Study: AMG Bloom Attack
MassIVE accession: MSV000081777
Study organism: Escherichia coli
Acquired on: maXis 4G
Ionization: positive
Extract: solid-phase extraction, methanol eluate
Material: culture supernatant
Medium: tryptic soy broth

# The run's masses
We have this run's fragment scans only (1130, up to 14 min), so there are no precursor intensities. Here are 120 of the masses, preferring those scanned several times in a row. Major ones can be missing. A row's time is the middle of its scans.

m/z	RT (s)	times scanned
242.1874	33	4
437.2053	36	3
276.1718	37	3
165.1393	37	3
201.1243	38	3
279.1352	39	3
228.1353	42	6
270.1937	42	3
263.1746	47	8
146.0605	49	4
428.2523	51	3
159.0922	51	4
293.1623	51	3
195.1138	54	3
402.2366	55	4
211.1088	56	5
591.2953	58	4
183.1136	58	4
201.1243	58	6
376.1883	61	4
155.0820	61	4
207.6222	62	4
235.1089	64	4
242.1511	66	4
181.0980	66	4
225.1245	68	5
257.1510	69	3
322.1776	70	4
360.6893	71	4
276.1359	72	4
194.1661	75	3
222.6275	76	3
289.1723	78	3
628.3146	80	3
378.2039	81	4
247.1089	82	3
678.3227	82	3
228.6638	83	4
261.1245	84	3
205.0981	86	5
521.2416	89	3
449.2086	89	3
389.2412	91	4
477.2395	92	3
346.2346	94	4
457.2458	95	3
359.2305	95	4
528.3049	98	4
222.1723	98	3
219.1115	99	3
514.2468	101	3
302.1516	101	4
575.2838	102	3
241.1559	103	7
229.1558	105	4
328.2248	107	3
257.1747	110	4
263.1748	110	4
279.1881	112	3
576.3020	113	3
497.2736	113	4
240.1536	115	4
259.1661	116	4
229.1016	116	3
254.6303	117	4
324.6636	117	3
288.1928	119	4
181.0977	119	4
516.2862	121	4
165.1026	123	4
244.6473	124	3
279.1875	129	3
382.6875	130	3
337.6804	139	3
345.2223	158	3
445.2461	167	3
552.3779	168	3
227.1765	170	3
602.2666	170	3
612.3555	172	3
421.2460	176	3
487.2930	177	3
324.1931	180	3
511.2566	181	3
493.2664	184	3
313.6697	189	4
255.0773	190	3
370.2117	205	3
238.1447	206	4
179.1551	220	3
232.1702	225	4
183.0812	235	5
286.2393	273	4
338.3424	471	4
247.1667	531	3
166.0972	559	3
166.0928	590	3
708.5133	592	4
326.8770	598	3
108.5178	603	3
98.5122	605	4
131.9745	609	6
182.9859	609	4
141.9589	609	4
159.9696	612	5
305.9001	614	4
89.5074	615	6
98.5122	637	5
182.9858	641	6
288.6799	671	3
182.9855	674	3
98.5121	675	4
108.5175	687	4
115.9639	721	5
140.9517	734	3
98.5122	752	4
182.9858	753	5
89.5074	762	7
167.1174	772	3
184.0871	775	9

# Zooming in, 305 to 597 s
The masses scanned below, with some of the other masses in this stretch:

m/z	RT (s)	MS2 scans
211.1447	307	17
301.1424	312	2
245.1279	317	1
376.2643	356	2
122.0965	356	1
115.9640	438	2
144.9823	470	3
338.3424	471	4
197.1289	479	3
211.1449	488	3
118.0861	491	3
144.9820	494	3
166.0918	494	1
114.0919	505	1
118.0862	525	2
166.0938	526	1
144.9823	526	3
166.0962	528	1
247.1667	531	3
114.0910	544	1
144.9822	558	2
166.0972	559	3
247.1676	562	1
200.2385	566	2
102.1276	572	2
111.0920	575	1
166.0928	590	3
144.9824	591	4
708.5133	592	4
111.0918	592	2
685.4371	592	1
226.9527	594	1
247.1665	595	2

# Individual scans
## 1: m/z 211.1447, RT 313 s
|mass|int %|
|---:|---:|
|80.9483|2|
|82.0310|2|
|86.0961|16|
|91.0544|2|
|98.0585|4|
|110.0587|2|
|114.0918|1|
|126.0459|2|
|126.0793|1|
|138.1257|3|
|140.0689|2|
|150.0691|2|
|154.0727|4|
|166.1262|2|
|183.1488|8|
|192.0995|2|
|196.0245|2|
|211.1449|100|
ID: The ion is C11H19N2O2+. Likely class: Carboxylic acids and derivatives.
Assigned peaks: 211.1449 precursor; 183.1488 C10H19N2O+ (CO lost); 114.0918 C6H12NO+ (C5H7NO lost); 110.0587 C6H8NO+; 91.0544 C7H7+; 86.0961 C5H12N+
Chance of each structure for C11H18N2O2 [M+H]+: Cyclo(proline-leucine), CC(C)CC1NC(=O)C2CCCN2C1=O: 0.34; CCCCC1NC(=O)C2CCCN2C1=O: 0.06; not listed: 0.60

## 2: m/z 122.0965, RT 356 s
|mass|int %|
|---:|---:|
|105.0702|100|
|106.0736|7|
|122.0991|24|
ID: The ion is C8H12N+. Likely class: Benzene and substituted derivatives.
Assigned peaks: 105.0702 C8H9+ (NH3 lost)

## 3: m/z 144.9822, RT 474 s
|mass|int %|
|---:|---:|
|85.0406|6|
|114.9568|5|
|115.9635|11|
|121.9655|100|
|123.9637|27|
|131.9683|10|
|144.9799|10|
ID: Reads as inorganic or metal-containing ion.

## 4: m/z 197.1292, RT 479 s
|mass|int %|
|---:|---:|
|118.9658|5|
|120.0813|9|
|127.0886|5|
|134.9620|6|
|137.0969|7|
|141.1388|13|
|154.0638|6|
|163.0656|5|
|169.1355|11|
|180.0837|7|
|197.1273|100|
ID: Best ion formula, uncertain: C10H17N2O2+.
Assigned peaks: 197.1273 precursor; 169.1355 C9H17N2O+ (CO lost); 141.1388 C8H17N2+ (C2O2 lost); 137.0969 C9H13O+ (CH4N2O lost); 120.0813 C8H10N+ (C2H7NO2 lost)
Chance of each structure for C10H16N2O2 [M+H]+: CC1(C)CN2C(=O)C(C)(C)CN2C1=O: 0.11; not listed: 0.89

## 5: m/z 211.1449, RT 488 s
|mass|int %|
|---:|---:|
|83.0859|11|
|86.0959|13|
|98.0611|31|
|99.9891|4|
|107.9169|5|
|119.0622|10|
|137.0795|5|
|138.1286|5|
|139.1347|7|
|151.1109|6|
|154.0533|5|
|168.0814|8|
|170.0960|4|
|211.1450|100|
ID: Likely formula C11H18N2O2 ([M+H]+, ion C11H19N2O2+).
Assigned peaks: 211.1450 precursor; 151.1109 C10H15O+ (CH4N2O lost); 138.1286 C9H16N+ (C2H3NO2 lost); 98.0611 C5H8NO+; 86.0959 C5H12N+; 83.0859 C6H11+

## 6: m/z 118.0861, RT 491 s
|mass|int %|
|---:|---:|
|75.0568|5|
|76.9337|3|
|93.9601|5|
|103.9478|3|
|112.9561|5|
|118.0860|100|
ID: Best ion formula, uncertain: C5H12NO2+.

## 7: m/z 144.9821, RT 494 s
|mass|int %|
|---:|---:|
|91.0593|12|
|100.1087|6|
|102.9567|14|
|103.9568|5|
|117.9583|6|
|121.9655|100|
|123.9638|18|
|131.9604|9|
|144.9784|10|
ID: Reads as inorganic or metal-containing ion.

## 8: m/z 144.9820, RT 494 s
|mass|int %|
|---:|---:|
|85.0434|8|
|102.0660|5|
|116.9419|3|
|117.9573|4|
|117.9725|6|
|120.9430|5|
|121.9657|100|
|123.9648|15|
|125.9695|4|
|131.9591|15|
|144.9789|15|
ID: Reads as inorganic or metal-containing ion.

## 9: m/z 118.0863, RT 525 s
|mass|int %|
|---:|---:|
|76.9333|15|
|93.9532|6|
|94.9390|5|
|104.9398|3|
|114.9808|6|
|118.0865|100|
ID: Best ion formula, uncertain: C5H12NO2+.

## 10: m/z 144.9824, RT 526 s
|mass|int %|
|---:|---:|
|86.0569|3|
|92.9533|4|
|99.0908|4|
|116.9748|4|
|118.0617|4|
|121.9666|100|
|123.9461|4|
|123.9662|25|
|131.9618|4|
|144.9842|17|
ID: Reads as inorganic or metal-containing ion.

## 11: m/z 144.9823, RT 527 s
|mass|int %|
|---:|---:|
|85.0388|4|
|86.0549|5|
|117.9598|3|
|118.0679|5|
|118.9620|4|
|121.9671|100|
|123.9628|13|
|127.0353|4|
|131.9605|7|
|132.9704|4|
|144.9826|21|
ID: Reads as inorganic or metal-containing ion.

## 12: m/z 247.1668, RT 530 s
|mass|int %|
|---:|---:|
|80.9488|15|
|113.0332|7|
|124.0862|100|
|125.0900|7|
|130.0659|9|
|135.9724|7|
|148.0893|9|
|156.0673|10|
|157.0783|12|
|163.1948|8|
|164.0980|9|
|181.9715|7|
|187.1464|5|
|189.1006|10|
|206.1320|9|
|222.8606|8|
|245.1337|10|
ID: Best ion formula, uncertain: C12H19N6+. This scan alone may not settle the call.
Assigned peaks: 130.0659 C9H8N+; 124.0862 C6H10N3+

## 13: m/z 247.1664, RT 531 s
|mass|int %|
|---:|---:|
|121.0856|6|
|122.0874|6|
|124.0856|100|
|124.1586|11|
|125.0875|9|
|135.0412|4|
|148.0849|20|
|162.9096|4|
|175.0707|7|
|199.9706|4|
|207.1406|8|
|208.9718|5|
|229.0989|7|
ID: Best ion formula, uncertain: C12H19N6+. This scan alone may not settle the call.
Assigned peaks: 124.0856 C6H10N3+

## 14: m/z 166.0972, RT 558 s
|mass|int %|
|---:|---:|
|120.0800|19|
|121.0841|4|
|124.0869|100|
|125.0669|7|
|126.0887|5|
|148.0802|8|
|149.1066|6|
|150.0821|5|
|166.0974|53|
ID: Likely formula C8H11N3O ([M+H]+, ion C8H12N3O+). This scan alone may not settle the call.
Assigned peaks: 166.0974 precursor; 124.0869 C6H10N3+ (C2H2O lost)
Chance of each structure for C8H11N3O [M+H]+: N-(2,5-dimethylpyrimidin-4-yl)acetamide, CC(=O)Nc1nc(C)ncc1C (in silico): 0.07; N-(4,6-dimethylpyrimidin-2-yl)acetamide, CC(=O)Nc1nc(C)cc(C)n1: 0.03; not listed: 0.90

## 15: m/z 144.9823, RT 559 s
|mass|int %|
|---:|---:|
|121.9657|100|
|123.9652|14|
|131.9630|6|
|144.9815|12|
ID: Reads as inorganic or metal-containing ion.

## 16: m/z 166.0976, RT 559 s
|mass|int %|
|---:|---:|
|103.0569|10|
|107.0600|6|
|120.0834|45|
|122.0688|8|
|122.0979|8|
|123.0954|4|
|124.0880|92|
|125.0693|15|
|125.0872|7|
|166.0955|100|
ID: Mass differences fit C2H2O to 124.0880. By mass alone: 122.0979 C8H12N+. No formula scored well. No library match.

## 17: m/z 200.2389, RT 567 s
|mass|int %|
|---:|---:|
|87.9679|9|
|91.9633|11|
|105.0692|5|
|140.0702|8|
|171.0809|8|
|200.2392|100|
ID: Best ion formula, uncertain: C13H30N+. This scan alone may not settle the call.

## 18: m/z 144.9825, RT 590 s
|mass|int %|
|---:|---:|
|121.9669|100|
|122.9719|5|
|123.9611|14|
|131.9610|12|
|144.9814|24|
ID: Reads as inorganic or metal-containing ion.

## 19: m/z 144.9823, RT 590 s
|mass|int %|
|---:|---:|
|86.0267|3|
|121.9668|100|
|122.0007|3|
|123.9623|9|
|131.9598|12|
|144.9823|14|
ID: Reads as inorganic or metal-containing ion.

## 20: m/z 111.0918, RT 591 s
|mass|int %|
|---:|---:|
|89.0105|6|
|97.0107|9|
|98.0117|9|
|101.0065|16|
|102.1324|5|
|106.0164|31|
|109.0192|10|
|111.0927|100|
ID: Best ion formula, uncertain: C6H11N2+.

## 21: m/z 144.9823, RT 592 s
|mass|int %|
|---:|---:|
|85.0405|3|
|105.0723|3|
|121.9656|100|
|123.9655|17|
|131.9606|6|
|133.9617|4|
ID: Reads as inorganic or metal-containing ion.

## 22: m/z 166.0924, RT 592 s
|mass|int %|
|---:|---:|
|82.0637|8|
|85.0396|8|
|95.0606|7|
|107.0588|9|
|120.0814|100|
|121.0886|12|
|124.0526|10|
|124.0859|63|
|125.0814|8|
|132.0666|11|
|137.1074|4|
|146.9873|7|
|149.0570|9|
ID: No formula scored well. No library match.

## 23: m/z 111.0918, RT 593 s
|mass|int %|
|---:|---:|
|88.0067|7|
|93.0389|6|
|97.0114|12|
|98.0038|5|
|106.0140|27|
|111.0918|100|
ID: Best ion formula, uncertain: C6H11N2+. This scan alone may not settle the call.

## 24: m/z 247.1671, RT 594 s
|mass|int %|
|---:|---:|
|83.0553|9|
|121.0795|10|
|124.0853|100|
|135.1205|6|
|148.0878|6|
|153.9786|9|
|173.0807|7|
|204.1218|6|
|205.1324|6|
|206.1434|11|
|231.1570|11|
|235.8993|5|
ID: Best ion formula, uncertain: C12H19N6+. This scan alone may not settle the call. Much of the strong signal is not assigned to this ion.

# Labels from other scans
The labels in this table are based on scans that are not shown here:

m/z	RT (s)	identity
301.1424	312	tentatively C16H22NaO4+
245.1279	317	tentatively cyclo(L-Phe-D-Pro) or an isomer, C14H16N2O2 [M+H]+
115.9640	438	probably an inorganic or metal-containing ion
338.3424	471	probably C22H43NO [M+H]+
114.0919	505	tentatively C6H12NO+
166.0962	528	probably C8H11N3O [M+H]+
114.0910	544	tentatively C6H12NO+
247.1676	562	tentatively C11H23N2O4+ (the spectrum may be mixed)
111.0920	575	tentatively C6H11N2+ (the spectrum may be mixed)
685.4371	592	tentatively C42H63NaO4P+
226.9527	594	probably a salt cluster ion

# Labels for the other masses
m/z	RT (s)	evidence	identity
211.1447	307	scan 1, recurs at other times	C11H19N2O2+ (perhaps background, or a peak's tail)
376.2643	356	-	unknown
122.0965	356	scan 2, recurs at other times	C8H12N+ (perhaps background, or a peak's tail)
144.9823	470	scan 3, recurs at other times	probably an inorganic or metal-containing ion (perhaps background, or a peak's tail)
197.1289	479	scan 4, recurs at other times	tentatively C10H17N2O2+ (perhaps background, or a peak's tail)
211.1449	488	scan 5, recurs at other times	probably C11H18N2O2 [M+H]+ (perhaps background, or a peak's tail)
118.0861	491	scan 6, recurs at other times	tentatively C5H12NO2+ (perhaps background, or a peak's tail)
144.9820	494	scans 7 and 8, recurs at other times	probably an inorganic or metal-containing ion (perhaps background, or a peak's tail)
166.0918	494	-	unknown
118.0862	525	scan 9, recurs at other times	tentatively C5H12NO2+ (perhaps background, or a peak's tail)
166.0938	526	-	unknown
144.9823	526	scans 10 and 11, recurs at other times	probably an inorganic or metal-containing ion (perhaps background, or a peak's tail)
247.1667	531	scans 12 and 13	tentatively C12H19N6+
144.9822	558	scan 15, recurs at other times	probably an inorganic or metal-containing ion (perhaps background, or a peak's tail)
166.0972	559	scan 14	probably C8H11N3O [M+H]+
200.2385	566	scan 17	tentatively C13H30N+
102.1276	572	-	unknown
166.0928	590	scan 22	unknown
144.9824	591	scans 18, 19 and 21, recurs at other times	probably an inorganic or metal-containing ion (perhaps background, or a peak's tail)
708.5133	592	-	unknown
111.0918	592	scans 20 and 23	tentatively C6H11N2+
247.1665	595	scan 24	tentatively C12H19N6+ (the spectrum may be mixed)